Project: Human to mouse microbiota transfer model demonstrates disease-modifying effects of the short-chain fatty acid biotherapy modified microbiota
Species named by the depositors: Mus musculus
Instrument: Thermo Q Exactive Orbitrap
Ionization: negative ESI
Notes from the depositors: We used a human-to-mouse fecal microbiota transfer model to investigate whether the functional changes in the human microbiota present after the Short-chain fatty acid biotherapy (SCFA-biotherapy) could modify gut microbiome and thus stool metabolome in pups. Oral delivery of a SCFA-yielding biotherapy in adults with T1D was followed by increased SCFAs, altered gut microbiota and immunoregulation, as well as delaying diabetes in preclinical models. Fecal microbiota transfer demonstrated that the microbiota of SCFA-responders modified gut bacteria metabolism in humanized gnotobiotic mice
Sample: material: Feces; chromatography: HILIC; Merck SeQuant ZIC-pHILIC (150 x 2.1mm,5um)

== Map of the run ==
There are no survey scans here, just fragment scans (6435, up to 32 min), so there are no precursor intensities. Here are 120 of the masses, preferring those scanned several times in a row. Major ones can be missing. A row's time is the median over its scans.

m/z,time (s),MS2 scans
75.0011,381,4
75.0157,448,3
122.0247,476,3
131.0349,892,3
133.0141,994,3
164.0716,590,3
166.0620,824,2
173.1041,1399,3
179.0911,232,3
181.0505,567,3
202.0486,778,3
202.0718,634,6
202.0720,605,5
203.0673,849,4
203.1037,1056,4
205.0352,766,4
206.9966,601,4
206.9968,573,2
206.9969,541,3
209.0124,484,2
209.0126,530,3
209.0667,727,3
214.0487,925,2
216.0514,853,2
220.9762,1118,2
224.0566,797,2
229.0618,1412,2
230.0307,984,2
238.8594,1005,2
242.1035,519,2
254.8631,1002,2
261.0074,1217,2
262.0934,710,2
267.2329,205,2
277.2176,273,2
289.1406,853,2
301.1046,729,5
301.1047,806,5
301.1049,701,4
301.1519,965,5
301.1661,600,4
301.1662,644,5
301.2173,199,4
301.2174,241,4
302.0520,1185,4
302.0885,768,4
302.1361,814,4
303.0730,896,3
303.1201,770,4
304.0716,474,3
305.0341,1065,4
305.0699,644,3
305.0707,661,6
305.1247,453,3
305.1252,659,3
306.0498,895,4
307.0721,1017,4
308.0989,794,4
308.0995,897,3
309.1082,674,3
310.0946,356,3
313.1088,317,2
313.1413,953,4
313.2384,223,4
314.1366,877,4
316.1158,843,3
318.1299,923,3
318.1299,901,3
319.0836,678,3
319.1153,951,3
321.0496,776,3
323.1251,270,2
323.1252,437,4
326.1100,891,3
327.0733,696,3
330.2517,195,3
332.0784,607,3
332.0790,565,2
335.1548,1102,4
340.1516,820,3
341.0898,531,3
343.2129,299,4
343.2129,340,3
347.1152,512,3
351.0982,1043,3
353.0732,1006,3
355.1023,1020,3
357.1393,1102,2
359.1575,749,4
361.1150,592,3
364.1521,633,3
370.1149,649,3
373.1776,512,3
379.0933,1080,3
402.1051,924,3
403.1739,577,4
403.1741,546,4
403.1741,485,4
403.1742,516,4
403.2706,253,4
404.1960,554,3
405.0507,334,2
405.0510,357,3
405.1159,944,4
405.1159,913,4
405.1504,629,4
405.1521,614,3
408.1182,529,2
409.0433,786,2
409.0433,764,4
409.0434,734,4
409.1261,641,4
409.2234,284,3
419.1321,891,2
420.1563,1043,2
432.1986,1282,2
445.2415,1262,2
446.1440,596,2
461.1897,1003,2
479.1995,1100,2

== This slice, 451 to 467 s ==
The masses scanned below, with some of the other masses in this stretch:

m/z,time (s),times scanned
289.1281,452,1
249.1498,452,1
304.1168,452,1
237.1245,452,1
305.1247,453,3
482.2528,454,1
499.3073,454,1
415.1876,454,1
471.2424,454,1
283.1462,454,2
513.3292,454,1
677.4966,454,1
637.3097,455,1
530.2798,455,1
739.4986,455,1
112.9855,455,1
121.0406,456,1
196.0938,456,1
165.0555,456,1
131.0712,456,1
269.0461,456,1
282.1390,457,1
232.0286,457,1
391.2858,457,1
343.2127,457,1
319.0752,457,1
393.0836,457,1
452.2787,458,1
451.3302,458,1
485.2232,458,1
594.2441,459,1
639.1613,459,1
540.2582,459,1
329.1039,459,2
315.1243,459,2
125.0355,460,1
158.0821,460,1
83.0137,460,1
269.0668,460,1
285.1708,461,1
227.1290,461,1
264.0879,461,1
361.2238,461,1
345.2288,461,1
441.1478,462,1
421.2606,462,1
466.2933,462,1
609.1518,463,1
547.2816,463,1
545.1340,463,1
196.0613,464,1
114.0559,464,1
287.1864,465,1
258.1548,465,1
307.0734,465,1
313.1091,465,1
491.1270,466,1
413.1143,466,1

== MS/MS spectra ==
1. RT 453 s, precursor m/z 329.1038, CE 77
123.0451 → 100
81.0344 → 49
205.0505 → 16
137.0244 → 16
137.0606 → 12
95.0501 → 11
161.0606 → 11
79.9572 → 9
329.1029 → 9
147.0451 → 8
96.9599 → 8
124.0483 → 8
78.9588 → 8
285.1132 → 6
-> The ion is C18H17O6-. Class: Furanoid lignans.
Annotated peaks: 81.0344 = C5H5O- | 95.0501 = C6H7O- | 123.0451 = C7H7O2- | 137.0244 = C7H5O3- (loss of C11H12O3) | 137.0606 = C8H9O2- (loss of C10H8O4) | 147.0451 = C9H7O2- (loss of C9H10O4) | 161.0606 = C10H9O2- (loss of C8H8O4) | 205.0505 = C11H9O4- (loss of C7H8O2) | 285.1132 = C17H17O4- (loss of CO2) | 329.1029 = C18H17O6- (precursor)

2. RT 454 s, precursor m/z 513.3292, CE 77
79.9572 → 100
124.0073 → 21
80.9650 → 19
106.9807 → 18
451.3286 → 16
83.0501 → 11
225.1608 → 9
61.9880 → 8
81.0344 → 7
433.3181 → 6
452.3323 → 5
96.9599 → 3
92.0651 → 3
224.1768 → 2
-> Small ions: 83.0501 C5H7O-, 81.0344 C5H5O-. No formula scored well. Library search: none.

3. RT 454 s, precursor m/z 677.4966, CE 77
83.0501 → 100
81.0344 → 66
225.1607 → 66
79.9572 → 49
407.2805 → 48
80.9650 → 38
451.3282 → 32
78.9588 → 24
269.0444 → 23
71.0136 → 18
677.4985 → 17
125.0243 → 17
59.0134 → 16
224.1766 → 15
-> Small ions: 125.0243 C6H5O3-, 83.0501 C5H7O-, 81.0344 C5H5O-, 71.0136 C3H3O2-, 59.0134 C2H3O2-. No formula scored well. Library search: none.

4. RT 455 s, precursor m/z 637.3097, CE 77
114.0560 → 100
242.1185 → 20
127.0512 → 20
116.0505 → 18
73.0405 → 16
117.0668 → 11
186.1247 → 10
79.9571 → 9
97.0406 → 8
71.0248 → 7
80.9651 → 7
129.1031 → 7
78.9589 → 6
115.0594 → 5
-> Small ions: 129.1031 C6H13N2O-, 127.0512 C5H7N2O2-, 117.0668 C4H9N2O2-, 116.0505 C8H6N-, 114.0560 C5H8NO2-, 97.0406 C4H5N2O-, 73.0405 C2H5N2O-, 71.0248 C2H3N2O-. Candidate ion formulas, none certain: C31H49N4O6S2- 0.13. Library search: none.

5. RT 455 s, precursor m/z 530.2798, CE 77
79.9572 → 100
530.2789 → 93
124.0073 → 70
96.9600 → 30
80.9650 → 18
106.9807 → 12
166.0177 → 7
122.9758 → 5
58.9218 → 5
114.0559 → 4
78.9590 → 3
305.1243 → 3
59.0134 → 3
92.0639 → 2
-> C26H44NO8S- fits the precursor's mass; [M-H]- of C26H45NO8S. Structure not assigned.
Annotated peaks: 80.9650 = HO3S- | 96.9600 = HO4S- | 106.9807 = C2H3O3S- | 114.0559 = C5H8NO2- | 122.9758 = C2H3O4S- | 124.0073 = C2H6NO3S- | 166.0177 = C4H8NO4S- | 530.2789 = C26H44NO8S- (precursor)

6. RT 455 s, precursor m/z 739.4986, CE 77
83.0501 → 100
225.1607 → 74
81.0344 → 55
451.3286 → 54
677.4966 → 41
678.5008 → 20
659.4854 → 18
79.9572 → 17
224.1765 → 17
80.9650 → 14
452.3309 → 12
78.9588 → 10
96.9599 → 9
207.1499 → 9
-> Small ions: 83.0501 C5H7O-, 81.0344 C5H5O-. No formula scored well. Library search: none.

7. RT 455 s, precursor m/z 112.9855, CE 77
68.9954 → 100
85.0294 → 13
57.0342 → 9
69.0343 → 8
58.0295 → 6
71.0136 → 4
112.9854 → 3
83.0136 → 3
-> [M-H]- of C2HF3O2; best candidate, uncertain: Trifluoroacetic acid, O=C(O)C(F)(F)F. The call may need more than this one scan. The spectrum may be mixed.
Possible structures for C2HF3O2 [M-H]- (probability): Trifluoroacetic acid, O=C(O)C(F)(F)F, p=58% | something else, p=42%
Annotated peaks: 68.9954 = CF3- (loss of CO2) | 112.9854 = C2F3O2- (precursor)

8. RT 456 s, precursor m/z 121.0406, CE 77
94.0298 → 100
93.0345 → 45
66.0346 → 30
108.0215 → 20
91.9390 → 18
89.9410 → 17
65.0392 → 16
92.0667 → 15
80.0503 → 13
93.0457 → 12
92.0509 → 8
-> C6H5N2O-; most likely C6H6N2O as [M-H]-. No structure assigned.
Annotated peaks: 65.0392 = C5H5- (loss of CN2O) | 66.0346 = C4H4N- (loss of C2HNO) | 93.0457 = C5H5N2- (loss of CO) | 94.0298 = C5H4NO- (loss of HCN)

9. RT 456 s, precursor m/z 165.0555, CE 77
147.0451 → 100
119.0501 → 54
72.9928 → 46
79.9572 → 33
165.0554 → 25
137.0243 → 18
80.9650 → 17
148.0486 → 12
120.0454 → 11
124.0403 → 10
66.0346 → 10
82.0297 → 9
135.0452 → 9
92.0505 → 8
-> The ion is C9H9O3-.
Annotated peaks: 72.9928 = C2HO3- (loss of C7H8) | 119.0501 = C8H7O- (loss of CH2O2) | 135.0452 = C8H7O2- (loss of CH2O) | 137.0243 = C7H5O3- (loss of C2H4) | 147.0451 = C9H7O2- (loss of H2O) | 165.0554 = C9H9O3- (precursor)

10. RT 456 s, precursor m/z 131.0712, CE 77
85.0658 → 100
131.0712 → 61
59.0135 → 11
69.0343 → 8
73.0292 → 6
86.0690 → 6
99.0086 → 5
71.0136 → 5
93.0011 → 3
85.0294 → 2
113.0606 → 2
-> The ion is C6H11O3-.
Annotated peaks: 59.0135 = C2H3O2- (loss of C4H8O) | 69.0343 = C4H5O- (loss of C2H6O2) | 71.0136 = C3H3O2- (loss of C3H8O) | 73.0292 = C3H5O2- (loss of C3H6O) | 85.0658 = C5H9O- (loss of CH2O2) | 131.0712 = C6H11O3- (precursor)

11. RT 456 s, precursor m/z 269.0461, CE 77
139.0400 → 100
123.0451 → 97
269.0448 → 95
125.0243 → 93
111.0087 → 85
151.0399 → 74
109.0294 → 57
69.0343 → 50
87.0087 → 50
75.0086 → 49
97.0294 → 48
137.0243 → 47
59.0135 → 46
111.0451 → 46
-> Candidate ion formulas, none certain: C15H9O5- 0.64. Top candidate: [M-H]- of C15H10O5. Assuming C15H9O5-: peaks explained: 137.0243 C7H5O3-, 111.0087 C5H3O3-, 87.0087 C3H3O3-. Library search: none. The spectrum may be mixed.

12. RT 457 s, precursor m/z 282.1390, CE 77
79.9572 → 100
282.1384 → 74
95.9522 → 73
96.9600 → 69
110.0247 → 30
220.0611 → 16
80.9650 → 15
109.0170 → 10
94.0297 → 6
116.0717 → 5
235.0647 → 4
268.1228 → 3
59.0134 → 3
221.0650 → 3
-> Ion formula probably C11H24NO5S-.
Annotated peaks: 80.9650 = HO3S- | 94.0297 = C5H4NO- | 96.9600 = HO4S- (loss of C11H23NO) | 109.0170 = C5H3NO2-• | 110.0247 = C5H4NO2- | 116.0717 = C5H10NO2- (loss of C6H14O3S) | 282.1384 = C11H24NO5S- (precursor)

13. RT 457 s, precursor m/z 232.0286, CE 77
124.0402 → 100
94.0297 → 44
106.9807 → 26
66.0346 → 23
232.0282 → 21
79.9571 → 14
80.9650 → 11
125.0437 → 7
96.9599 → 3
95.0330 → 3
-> The ion is C8H10NO5S-.
Annotated peaks: 66.0346 = C4H4N- (loss of C4H6O5S) | 80.9650 = HO3S- (loss of C8H9NO2) | 94.0297 = C5H4NO- (loss of C3H6O4S) | 106.9807 = C2H3O3S- (loss of C6H7NO2) | 124.0402 = C6H6NO2- (loss of C2H4O3S) | 232.0282 = C8H10NO5S- (precursor)

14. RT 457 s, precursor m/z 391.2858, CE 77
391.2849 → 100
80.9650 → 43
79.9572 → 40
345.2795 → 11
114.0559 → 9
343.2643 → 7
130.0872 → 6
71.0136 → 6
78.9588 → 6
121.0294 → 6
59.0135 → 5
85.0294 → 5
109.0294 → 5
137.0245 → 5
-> Losses from the precursor: CH2O2 to 345.2795. Small ions: 130.0872 C6H12NO2-, 114.0559 C5H8NO2-, 109.0294 C6H5O2-, 85.0294 C4H5O2-, 71.0136 C3H3O2-, 59.0135 C2H3O2-. No formula scored well. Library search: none.

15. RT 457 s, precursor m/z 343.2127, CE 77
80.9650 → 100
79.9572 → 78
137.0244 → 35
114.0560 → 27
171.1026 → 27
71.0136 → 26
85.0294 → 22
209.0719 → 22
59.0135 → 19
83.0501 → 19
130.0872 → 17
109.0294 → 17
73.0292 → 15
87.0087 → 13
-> Ion formula probably C18H31O6-. The spectrum may be mixed.

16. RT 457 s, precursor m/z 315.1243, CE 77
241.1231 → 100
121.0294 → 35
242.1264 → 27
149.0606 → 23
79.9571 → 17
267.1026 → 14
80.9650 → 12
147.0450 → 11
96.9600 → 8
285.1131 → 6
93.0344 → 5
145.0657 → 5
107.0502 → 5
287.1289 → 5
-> Losses from the precursor: C2H2O3 to 241.1231. Candidate ion formulas, none certain: C18H19O5- 0.77. Top candidate: [M-H]- of C18H20O5. Assuming C18H19O5-: fragments: 287.1289 C17H19O4-, 285.1131 C17H17O4-, 267.1026 C17H15O3-, 241.1231 C16H17O2-, 149.0606 C9H9O2-, 147.0450 C9H7O2-, 145.0657 C10H9O-, 121.0294 C7H5O2-, 107.0502 C7H7O-, 93.0344 C6H5O-. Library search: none.

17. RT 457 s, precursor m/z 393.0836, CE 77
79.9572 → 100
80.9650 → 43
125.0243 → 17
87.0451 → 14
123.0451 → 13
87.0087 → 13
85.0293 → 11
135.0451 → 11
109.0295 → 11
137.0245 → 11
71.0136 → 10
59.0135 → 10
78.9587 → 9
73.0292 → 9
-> Small ions: 125.0243 C6H5O3-, 123.0451 C7H7O2-, 109.0295 C6H5O2-, 87.0451 C4H7O2-, 87.0087 C3H3O3-, 85.0293 C4H5O2-, 73.0292 C3H5O2-, 71.0136 C3H3O2-, 59.0135 C2H3O2-. Candidate ion formulas, none certain: C19H21O5S2- 0.32. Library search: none.

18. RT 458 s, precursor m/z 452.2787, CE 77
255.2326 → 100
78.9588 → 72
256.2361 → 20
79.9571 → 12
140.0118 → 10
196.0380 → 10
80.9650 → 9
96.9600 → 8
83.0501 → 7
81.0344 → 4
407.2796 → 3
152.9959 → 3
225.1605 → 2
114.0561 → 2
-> LPE 16:0, C21H44NO7P, [M-H]-; lysophosphatidylethanolamine by its class-specific fragments.
Annotated peaks: 78.9588 = O3P- | 83.0501 = C5H7O- | 140.0118 = C2H7NO4P- | 196.0380 = C5H11NO5P- | 255.2326 = C16H31O2- (loss of C5H12NO5P)

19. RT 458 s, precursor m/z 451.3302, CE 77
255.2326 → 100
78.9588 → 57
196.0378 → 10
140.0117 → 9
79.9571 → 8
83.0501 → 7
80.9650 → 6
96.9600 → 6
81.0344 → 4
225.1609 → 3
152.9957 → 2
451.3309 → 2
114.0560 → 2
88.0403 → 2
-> Small ions: 83.0501 C5H7O-. Candidate ion formulas, none certain: C22H48N2O5P- 0.09. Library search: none.

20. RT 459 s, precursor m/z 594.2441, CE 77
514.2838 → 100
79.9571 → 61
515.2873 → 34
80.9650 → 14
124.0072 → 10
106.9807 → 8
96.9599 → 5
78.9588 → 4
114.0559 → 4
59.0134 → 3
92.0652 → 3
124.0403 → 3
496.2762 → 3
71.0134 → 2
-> C26H44NO10S2-; most likely C26H45NO10S2 as [M-H]-. No structure assigned. Class: Steroids and steroid derivatives.
Possible structures for C26H45NO10S2 [M-H]- (probability): CC(CCC(=O)NCCS(=O)(=O)O)C1CCC2C3C(OS(=O)(=O)O)CC4CC(O)CCC4(C)C3CC(O)C12C, p=13% | CC(CCC(=O)NCCS(=O)(=O)O)C1CCC2C3C(OS(=O)(=O)O)C(O)C4CC(O)CCC4(C)C3CCC12C, p=11% | 3-Sulfocholyltaurine, CC(CCC(=O)NCCS(=O)(=O)O)C1CCC2C3C(O)CC4CC(OS(=O)(=O)O)CCC4(C)C3CC(O)C12C, p=10% | something else, p=66%
Annotated peaks: 80.9650 = HO3S- | 96.9599 = HO4S- | 106.9807 = C2H3O3S- | 124.0072 = C2H6NO3S- | 514.2838 = C26H44NO7S- (loss of SO3)

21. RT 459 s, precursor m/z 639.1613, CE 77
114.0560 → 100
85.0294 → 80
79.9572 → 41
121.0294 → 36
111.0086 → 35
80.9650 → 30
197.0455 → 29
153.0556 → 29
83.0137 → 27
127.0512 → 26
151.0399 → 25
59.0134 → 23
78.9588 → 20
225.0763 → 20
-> Small ions: 153.0556 C8H9O3-, 127.0512 C5H7N2O2-, 114.0560 C5H8NO2-, 111.0086 C5H3O3-, 85.0294 C4H5O2-, 83.0137 C4H3O2-, 59.0134 C2H3O2-. No formula scored well. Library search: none.

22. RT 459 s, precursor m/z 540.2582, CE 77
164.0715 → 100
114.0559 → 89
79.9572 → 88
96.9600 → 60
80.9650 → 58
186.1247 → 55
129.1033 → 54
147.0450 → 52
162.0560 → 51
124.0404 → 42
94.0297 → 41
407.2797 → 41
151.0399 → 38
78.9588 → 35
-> Small ions: 129.1033 C6H13N2O-, 124.0404 C6H6NO2-, 114.0559 C5H8NO2-, 94.0297 C5H4NO-. No formula scored well. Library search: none.

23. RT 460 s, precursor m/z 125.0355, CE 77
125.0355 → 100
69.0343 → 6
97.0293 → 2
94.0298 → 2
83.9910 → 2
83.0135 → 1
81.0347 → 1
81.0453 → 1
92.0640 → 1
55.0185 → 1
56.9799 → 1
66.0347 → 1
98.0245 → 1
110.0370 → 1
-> The ion is C5H5N2O2-.

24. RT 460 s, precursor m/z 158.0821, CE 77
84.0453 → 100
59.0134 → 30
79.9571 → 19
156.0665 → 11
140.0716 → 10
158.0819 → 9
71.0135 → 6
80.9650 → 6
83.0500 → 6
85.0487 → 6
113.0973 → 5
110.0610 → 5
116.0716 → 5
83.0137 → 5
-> The ion is C7H12NO3-.
Annotated peaks: 59.0134 = C2H3O2- (loss of C5H9NO) | 71.0135 = C3H3O2- (loss of C4H9NO) | 83.0137 = C4H3O2- (loss of C3H9NO) | 83.0500 = C5H7O- (loss of C2H5NO2) | 84.0453 = C4H6NO- (loss of C3H6O2) | 110.0610 = C6H8NO- (loss of CH4O2) | 116.0716 = C5H10NO2- (loss of C2H2O) | 140.0716 = C7H10NO2- (loss of H2O) | 158.0819 = C7H12NO3- (precursor)

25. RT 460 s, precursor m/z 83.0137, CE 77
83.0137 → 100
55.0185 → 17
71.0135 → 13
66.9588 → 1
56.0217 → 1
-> C4H3O2-; most likely C4H4O2 as [M-H]-. No structure assigned.
Possible structures for C4H4O2 [M-H]- (probability): Penitricin D, C=C1C(=O)C1O, p=37% | 3-methylcyclopropane-1,2-dione, CC1C(=O)C1=O, p=11% | Tetrolic acid, CC#CC(=O)O, p=9% | something else, p=43%
Annotated peaks: 55.0185 = C3H3O- (loss of CO) | 83.0137 = C4H3O2- (precursor)

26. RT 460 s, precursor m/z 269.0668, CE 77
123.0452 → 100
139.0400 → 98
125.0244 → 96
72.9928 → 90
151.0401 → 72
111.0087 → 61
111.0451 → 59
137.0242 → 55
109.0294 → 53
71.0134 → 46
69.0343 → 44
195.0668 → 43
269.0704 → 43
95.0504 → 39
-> C12H13O7-; most likely C12H14O7 as [M-H]-. No structure assigned.
Annotated peaks: 69.0343 = C4H5O- | 71.0134 = C3H3O2- (loss of C9H10O5) | 72.9928 = C2HO3- (loss of C10H12O4) | 95.0504 = C6H7O- (loss of C6H6O6) | 109.0294 = C6H5O2- (loss of C6H8O5) | 111.0087 = C5H3O3- (loss of C7H10O4) | 111.0451 = C6H7O2- (loss of C6H6O5) | 123.0452 = C7H7O2- (loss of C5H6O5) | 125.0244 = C6H5O3- (loss of C6H8O4) | 137.0242 = C7H5O3- (loss of C5H8O4) | 139.0400 = C7H7O3- (loss of C5H6O4) | 151.0401 = C8H7O3- (loss of C4H6O4) | 195.0668 = C10H11O4- (loss of C2H2O3)

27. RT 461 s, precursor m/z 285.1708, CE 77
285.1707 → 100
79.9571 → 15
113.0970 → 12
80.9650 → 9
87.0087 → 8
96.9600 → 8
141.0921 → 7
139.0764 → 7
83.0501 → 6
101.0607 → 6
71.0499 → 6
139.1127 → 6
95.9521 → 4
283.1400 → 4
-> C15H25O5-; most likely C15H26O5 as [M-H]-. No structure assigned.
Annotated peaks: 71.0499 = C4H7O- | 83.0501 = C5H7O- | 87.0087 = C3H3O3- (loss of C12H22O2) | 101.0607 = C5H9O2- (loss of C10H16O3) | 113.0970 = C7H13O- (loss of C8H12O4) | 139.0764 = C8H11O2- (loss of C7H14O3) | 139.1127 = C9H15O- (loss of C6H10O4) | 141.0921 = C8H13O2- (loss of C7H12O3) | 285.1707 = C15H25O5- (precursor)

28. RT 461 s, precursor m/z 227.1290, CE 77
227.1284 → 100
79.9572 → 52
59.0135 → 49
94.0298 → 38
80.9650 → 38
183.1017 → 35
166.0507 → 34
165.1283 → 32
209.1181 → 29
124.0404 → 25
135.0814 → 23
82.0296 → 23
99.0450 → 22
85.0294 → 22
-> Ion formula probably C12H19O4-.
Possible structures for C12H20O4 [M-H]- (probability): Herbarumin i, CCCC1OC(=O)CCCC=CC(O)C1O, p=14% | something else, p=86%
Annotated peaks: 59.0135 = C2H3O2- (loss of C10H16O2) | 85.0294 = C4H5O2- (loss of C8H14O2) | 99.0450 = C5H7O2- (loss of C7H12O2) | 135.0814 = C9H11O- (loss of C3H8O3) | 165.1283 = C11H17O- (loss of CH2O3) | 183.1017 = C10H15O3- (loss of C2H4O) | 209.1181 = C12H17O3- (loss of H2O) | 227.1284 = C12H19O4- (precursor)

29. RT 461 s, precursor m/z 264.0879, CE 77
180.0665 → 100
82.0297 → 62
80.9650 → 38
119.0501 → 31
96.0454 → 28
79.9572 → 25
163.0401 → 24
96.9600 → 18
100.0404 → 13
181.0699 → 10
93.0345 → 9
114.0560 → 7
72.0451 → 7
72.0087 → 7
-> C13H14NO5-; most likely C13H15NO5 as [M-H]-. No structure assigned. Class: Carboxylic acids and derivatives.
Possible structures for C13H15NO5 [M-H]- (probability): O=CCCC(=O)NC(Cc1ccc(O)cc1)C(=O)O (in silico), p=12% | something else, p=88%
Annotated peaks: 72.0087 = C2H2NO2- (loss of C11H12O3) | 72.0451 = C3H6NO- (loss of C10H8O4) | 82.0297 = C4H4NO- (loss of C9H10O4) | 93.0345 = C6H5O- (loss of C7H9NO4) | 96.0454 = C5H6NO- (loss of C8H8O4) | 100.0404 = C4H6NO2- (loss of C9H8O3) | 114.0560 = C5H8NO2- (loss of C8H6O3) | 119.0501 = C8H7O- (loss of C5H7NO4) | 163.0401 = C9H7O3- (loss of C4H7NO2) | 180.0665 = C9H10NO3- (loss of C4H4O2)

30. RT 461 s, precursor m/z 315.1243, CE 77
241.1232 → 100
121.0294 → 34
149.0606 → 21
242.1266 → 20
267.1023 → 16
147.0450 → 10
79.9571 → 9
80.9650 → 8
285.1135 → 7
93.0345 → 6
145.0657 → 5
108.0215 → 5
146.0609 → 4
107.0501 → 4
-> Losses from the precursor: C2H2O3 to 241.1232. Small ions: 93.0345 C6H5O-. No formula scored well. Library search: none.

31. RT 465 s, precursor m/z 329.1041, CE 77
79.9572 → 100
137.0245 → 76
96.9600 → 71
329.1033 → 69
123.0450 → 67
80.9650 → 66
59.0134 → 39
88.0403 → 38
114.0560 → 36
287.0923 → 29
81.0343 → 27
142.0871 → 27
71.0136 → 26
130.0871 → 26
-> Small ions: 142.0871 C7H12NO2-, 130.0871 C6H12NO2-, 123.0450 C7H7O2-, 114.0560 C5H8NO2-, 88.0403 C3H6NO2-, 81.0343 C5H5O-, 71.0136 C3H3O2-, 59.0134 C2H3O2-. No formula scored well. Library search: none. The spectrum may be mixed.

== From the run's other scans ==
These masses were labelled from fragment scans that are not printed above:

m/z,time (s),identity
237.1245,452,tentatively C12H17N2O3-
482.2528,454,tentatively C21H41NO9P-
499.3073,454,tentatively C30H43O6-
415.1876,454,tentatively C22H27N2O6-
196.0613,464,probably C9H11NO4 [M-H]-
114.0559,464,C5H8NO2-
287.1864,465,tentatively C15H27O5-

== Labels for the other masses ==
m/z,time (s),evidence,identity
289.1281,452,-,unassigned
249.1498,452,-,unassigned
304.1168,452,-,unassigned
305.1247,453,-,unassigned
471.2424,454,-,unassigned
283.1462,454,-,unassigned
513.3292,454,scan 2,unassigned
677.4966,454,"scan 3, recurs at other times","unassigned (perhaps background, or a peak's tail)"
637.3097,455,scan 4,unassigned
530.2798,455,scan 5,probably C26H45NO8S [M-H]-
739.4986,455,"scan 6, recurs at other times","unassigned (perhaps background, or a peak's tail)"
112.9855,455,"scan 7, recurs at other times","tentatively Trifluoroacetic acid, C2HF3O2 [M-H]- (the spectrum may be mixed), usually a lab contaminant (perhaps background, or a peak's tail)"
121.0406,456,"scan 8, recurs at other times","probably C6H6N2O [M-H]- (perhaps background, or a peak's tail)"
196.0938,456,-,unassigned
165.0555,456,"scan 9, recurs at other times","C9H9O3- (perhaps background, or a peak's tail)"
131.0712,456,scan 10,C6H11O3-
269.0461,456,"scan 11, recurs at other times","unassigned (perhaps background, or a peak's tail)"
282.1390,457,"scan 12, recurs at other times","tentatively C11H24NO5S- (perhaps background, or a peak's tail)"
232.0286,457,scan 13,C8H10NO5S-
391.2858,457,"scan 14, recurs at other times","unassigned (perhaps background, or a peak's tail)"
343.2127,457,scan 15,tentatively C18H31O6- (the spectrum may be mixed)
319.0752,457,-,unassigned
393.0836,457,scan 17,unassigned
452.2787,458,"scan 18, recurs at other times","LPE 16:0, C21H44NO7P [M-H]- (perhaps background, or a peak's tail)"
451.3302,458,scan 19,unassigned
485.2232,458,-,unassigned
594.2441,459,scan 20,probably C26H45NO10S2 [M-H]-
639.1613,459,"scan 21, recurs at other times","unassigned (perhaps background, or a peak's tail)"
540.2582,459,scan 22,unassigned
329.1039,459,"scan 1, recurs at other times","C18H17O6- (perhaps background, or a peak's tail)"
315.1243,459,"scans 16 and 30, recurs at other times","unassigned (perhaps background, or a peak's tail)"
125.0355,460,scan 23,probably C5H5N2O2-
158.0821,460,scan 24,C7H12NO3-
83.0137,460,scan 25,probably C4H4O2 [M-H]-
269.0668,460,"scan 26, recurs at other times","probably C12H14O7 [M-H]- (perhaps background, or a peak's tail)"
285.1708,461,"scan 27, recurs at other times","probably C15H26O5 [M-H]- (perhaps background, or a peak's tail)"
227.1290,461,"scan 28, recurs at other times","tentatively C12H19O4- (perhaps background, or a peak's tail)"
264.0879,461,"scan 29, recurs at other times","probably C13H15NO5 [M-H]- (perhaps background, or a peak's tail)"
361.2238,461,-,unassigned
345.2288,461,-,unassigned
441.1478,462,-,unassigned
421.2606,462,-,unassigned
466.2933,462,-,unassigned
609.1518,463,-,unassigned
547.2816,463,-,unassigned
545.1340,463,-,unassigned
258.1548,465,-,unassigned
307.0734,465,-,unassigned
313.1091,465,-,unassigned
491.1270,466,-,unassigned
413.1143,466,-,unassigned